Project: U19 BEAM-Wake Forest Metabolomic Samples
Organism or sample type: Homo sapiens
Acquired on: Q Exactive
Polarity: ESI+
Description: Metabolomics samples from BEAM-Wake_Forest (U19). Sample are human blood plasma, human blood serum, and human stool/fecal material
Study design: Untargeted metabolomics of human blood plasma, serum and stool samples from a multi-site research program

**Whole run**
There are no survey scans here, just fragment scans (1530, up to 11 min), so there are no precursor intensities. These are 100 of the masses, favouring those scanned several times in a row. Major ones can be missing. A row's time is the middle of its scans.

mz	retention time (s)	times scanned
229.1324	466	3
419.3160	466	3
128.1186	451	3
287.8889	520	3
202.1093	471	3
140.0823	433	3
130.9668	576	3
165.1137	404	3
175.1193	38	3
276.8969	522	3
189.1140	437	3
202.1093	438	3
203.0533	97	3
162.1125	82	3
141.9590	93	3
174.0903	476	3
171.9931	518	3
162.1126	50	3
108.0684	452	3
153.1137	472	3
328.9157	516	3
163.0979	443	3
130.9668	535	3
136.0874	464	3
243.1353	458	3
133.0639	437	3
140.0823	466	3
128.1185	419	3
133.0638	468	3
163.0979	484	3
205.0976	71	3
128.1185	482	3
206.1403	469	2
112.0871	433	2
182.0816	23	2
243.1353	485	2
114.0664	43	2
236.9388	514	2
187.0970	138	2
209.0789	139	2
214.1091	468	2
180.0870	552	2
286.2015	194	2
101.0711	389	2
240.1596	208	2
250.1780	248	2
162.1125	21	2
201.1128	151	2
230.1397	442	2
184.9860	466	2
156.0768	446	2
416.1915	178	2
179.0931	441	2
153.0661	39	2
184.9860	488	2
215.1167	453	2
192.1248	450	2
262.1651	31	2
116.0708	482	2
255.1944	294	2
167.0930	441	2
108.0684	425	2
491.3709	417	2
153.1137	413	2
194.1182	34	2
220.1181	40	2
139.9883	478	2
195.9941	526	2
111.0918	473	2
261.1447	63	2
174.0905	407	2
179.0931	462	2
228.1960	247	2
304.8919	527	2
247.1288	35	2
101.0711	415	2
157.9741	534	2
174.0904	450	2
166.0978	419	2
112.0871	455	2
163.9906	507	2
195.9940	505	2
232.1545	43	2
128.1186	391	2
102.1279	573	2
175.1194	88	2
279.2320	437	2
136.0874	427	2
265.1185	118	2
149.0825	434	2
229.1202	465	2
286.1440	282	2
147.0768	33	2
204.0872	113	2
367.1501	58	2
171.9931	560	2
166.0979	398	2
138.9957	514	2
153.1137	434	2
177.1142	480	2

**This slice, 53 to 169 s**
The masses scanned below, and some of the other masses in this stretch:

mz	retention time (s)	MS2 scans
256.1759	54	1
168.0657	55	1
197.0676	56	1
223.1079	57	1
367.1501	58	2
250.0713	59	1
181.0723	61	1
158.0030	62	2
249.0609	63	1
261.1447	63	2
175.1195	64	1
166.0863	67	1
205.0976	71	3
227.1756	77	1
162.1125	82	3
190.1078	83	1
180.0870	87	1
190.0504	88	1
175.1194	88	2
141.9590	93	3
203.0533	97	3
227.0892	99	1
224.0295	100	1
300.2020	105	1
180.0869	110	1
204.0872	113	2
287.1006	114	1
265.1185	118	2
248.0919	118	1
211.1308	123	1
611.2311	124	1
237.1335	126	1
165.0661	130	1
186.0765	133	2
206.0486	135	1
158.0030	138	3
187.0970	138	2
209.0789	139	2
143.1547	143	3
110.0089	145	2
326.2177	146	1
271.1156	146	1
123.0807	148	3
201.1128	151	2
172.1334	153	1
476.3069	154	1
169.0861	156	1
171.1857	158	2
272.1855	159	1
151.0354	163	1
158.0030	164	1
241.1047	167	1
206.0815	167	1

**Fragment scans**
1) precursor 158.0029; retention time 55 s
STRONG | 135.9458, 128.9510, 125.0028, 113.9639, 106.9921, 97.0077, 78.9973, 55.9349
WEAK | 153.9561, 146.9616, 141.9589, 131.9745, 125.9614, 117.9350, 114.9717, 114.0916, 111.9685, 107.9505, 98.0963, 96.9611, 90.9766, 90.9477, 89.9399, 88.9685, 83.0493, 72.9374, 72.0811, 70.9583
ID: Probably not a sample metabolite as such: iron adduct ion, FeC5H10O2+. This scan alone may not settle the call. (p = 0.95)

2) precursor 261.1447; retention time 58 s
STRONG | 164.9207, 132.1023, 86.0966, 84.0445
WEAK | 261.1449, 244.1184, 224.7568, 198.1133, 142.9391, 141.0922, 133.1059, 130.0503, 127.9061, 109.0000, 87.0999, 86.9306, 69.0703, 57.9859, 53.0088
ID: Precursor loses NH3 to 244.1184, C5H7NO3 to 132.1023. [M+H]+ of C11H20N2O5; a weak lead is gamma-Glutamylleucine, CC(C)CC(NC(=O)CCC(N)C(=O)O)C(=O)O or something close to it. (p = 0.57) Class: Carboxylic acids and derivatives.

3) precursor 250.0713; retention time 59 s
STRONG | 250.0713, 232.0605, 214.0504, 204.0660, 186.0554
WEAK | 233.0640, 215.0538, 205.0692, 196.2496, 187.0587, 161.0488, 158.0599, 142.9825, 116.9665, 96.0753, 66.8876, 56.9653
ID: C12H12NO5+; most likely C12H11NO5 as [M+H]+. No structure assigned. (p = 0.97).
Chance of each structure for C12H11NO5 [M+H]+: 2,3-dihydroxy-3-(4-oxo-1H-quinolin-8-yl)propanoic acid, O=C(O)C(O)C(O)c1cccc2c(=O)cc[nH]c12 (28%) | something else (72%)

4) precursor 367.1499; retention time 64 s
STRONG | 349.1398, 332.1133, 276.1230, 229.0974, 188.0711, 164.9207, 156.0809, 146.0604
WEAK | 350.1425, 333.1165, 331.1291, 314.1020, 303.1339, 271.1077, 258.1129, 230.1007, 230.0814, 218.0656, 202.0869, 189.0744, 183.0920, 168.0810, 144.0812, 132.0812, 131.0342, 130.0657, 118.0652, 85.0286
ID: Precursor loses H2O to 349.1398, H2O + NH3 to 332.1133, 2 H2O to 331.1291. [M+H]+ of C17H22N2O7; probably 1-beta-D-Glucopyranosyl-L-tryptophan, NC(Cc1cn(C2OC(CO)C(O)C(O)C2O)c2ccccc12)C(=O)O or a near isomer. (p = 0.84)

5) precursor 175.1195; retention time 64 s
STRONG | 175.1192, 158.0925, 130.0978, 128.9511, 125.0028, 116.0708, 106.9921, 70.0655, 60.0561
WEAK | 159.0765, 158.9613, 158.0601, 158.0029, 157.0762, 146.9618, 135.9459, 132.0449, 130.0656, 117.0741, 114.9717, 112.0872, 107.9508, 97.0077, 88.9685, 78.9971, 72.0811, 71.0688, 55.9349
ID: Precursor loses NH3 to 158.0925, CH3NO to 130.0978. Likely Arginine, NC(N)=NCCCC(N)C(=O)O (C6H14N4O2, [M+H]+). (p = 0.81). Class: Carboxylic acids and derivatives.
Chance of each structure for C6H14N4O2 [M+H]+: Arginine, NC(N)=NCCCC(N)C(=O)O (81%) | something else (19%)

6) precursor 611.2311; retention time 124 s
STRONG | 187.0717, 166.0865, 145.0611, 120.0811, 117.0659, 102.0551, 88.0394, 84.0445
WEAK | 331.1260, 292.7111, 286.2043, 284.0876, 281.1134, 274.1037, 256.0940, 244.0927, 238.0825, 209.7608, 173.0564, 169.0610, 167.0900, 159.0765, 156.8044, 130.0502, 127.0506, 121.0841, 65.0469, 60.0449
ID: C25H35N6O12+; most likely C25H34N6O12 as [M+H]+. No structure assigned. (p = 0.99) Class: Polypeptides.

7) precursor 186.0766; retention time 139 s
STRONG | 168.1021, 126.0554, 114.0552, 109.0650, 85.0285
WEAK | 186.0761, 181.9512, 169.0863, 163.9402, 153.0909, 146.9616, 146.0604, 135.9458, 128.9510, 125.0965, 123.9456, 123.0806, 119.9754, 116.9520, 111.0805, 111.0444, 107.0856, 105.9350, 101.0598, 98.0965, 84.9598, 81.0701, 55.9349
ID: Reads as inorganic or metal-containing ion. This scan alone may not settle the call. (p = 0.78)

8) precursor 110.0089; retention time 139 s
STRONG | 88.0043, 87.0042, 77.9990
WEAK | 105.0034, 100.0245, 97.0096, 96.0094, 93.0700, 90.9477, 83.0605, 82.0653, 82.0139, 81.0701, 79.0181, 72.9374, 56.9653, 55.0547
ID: Probably not a sample metabolite as such: magnesium adduct ion, MgC3H4NO2+. (p = 0.94)

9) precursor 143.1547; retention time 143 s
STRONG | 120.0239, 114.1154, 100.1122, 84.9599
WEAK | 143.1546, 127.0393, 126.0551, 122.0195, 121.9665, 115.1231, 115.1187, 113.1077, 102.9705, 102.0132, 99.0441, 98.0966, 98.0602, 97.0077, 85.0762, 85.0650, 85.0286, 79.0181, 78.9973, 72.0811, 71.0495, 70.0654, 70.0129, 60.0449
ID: C8H19N2+; most likely C8H18N2 as [M+H]+. No structure assigned. (p = 0.84)

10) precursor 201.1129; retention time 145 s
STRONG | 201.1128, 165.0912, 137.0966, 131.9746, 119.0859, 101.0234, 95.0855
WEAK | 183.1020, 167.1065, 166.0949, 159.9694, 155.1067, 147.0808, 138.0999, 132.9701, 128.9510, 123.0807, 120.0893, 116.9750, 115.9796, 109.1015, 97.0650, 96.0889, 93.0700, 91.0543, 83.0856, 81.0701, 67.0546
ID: Precursor loses H2O to 183.1020, 2 H2O to 165.0912, 3 H2O to 147.0808, CH2O2 + H2O to 137.0966. C10H17O4+; most likely C10H16O4 as [M+H]+. No structure assigned. (p = 0.82)

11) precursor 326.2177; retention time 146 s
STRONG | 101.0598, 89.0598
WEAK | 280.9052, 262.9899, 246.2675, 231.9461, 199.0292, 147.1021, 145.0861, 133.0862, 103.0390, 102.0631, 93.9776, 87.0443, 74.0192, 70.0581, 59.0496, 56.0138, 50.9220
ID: Composition C14H32NO7+; not identified further. (p = 0.97)

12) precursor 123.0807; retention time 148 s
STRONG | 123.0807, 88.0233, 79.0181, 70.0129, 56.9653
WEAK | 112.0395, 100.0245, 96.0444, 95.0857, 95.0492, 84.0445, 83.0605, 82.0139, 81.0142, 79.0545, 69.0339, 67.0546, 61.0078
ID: C8H11O+; most likely C8H10O as [M+H]+. No structure assigned.

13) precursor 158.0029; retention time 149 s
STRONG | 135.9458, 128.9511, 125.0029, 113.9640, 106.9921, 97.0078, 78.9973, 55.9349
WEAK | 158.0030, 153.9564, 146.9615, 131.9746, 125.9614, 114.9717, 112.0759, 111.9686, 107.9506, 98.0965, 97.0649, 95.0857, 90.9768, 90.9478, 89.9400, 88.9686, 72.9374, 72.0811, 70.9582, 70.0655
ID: Reads as inorganic or metal-containing ion. This scan alone may not settle the call. (p = 0.78)

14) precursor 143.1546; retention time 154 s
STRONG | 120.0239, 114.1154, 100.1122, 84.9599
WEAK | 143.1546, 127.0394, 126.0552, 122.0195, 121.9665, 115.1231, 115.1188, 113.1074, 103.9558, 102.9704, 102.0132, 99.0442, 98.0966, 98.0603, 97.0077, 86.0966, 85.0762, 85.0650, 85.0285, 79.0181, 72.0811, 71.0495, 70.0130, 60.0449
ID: C8H19N2+; most likely C8H18N2 as [M+H]+. No structure assigned. (p = 0.84)

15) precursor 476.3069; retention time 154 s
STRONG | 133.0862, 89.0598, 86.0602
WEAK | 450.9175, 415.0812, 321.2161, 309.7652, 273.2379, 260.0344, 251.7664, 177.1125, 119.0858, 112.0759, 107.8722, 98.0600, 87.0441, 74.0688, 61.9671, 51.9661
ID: Tentative composition C20H46NO11+. (p = 0.88) Class: Organooxygen compounds.

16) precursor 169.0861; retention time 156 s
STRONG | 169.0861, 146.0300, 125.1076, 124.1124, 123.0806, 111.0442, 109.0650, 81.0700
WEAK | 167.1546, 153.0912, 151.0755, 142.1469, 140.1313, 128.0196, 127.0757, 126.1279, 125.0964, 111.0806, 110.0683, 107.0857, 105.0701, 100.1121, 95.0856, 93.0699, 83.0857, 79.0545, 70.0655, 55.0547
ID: Precursor loses C2H2O to 127.0757, CO2 to 125.0964, CH2O2 to 123.0806, C2H4O2 to 109.0650. C9H13O3+; most likely C9H12O3 as [M+H]+. No structure assigned. (p = 0.77).
Chance of each structure for C9H12O3 [M+H]+: methylhexahydrophthalic anhydride, CC12CCCCC1C(=O)OC2=O (20%) | CC12CCC(=O)C1CC(=O)OC2 (10%) | 3-methyl-2-(3-oxobutyl)-2H-furan-5-one, CC(=O)CCC1OC(=O)C=C1C (4%) | something else (66%)

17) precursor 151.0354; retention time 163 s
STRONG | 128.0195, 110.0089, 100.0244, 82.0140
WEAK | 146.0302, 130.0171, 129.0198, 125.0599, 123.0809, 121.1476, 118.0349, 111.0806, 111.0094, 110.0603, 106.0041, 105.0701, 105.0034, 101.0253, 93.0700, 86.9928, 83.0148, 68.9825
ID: Probably not a sample metabolite as such: magnesium adduct ion, MgC5H7N2O2+. (p = 0.79)

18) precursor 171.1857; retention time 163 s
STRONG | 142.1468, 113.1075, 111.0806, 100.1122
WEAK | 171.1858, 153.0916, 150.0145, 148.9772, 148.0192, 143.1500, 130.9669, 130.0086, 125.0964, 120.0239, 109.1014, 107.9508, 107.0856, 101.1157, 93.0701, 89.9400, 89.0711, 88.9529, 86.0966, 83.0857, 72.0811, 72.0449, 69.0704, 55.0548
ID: C10H23N2+; most likely C10H22N2 as [M+H]+. No structure assigned. (p = 0.86).
Chance of each structure for C10H22N2 [M+H]+: N,N,N',N'-tetraethylethene-1,2-diamine, CCN(C=CN(CC)CC)CC (17%) | something else (83%)

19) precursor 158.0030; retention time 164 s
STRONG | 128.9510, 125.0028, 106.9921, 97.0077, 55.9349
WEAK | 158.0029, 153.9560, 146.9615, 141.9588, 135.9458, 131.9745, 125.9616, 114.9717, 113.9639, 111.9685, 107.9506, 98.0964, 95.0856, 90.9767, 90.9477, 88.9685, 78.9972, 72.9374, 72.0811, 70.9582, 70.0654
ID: Unknown.

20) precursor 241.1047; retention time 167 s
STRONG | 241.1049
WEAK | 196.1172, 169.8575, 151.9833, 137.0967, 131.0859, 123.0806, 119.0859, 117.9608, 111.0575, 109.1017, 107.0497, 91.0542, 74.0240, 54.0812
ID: C10H18NaO5+; most likely C10H18O5 as [M+Na]+. No structure assigned. This ion alone may not settle the call. (p = 0.93)

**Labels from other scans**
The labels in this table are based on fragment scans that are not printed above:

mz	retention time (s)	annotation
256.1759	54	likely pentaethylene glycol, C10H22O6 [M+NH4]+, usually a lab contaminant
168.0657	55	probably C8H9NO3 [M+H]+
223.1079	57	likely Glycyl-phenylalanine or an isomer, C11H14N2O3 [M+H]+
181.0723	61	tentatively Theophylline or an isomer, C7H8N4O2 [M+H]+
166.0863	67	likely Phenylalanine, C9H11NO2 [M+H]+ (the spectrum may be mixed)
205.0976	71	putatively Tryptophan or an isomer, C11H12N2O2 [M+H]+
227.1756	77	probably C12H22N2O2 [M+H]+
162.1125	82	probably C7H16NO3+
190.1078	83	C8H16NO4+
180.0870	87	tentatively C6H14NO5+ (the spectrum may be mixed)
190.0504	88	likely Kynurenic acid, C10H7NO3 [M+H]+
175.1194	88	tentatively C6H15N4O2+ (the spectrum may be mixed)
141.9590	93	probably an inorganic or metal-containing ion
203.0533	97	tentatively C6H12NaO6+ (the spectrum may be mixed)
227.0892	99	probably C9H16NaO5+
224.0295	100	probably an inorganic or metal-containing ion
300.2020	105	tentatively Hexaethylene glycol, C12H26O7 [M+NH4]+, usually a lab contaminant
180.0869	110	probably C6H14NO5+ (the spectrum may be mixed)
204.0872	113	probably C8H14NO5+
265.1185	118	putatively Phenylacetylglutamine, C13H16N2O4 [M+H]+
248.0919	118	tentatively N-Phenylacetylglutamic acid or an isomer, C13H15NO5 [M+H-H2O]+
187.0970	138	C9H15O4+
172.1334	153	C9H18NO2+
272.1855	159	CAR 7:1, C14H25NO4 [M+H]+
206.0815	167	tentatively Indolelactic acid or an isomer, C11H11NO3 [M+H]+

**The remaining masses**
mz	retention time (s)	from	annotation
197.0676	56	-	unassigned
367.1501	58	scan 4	likely 1-beta-D-Glucopyranosyl-L-tryptophan or an isomer, C17H22N2O7 [M+H]+
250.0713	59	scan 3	probably C12H11NO5 [M+H]+
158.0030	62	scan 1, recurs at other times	probably an iron adduct ion (perhaps background, or a peak's tail)
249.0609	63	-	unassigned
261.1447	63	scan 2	tentatively gamma-Glutamylleucine or an isomer, C11H20N2O5 [M+H]+
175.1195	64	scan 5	likely Arginine, C6H14N4O2 [M+H]+
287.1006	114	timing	probably [M+Na]+ of the molecule that gives 265.1185 (putatively Phenylacetylglutamine)
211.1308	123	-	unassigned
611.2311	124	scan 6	probably C25H34N6O12 [M+H]+
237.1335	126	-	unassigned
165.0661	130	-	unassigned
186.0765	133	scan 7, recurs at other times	probably an inorganic or metal-containing ion (perhaps background, or a peak's tail)
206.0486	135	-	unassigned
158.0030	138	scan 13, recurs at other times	probably an inorganic or metal-containing ion (perhaps background, or a peak's tail)
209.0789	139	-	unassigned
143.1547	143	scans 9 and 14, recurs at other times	probably C8H18N2 [M+H]+ (perhaps background, or a peak's tail)
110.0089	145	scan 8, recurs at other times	probably a magnesium adduct ion (perhaps background, or a peak's tail)
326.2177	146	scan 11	C14H32NO7+
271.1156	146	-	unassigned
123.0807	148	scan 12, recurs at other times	probably C8H10O [M+H]+ (perhaps background, or a peak's tail)
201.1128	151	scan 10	probably C10H16O4 [M+H]+
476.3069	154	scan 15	tentatively C20H46NO11+
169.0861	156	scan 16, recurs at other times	probably C9H12O3 [M+H]+ (perhaps background, or a peak's tail)
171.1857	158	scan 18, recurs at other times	probably C10H22N2 [M+H]+ (perhaps background, or a peak's tail)
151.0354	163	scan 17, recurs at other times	probably a magnesium adduct ion (perhaps background, or a peak's tail)
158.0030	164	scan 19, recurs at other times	unassigned (perhaps background, or a peak's tail)
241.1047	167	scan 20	probably C10H18O5 [M+Na]+

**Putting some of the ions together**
- At 118 s, 2 masses probably come from one molecule, putatively Phenylacetylglutamine (C13H16N2O4): 265.1185 [M+H]+ and 287.1006 [M+Na]+.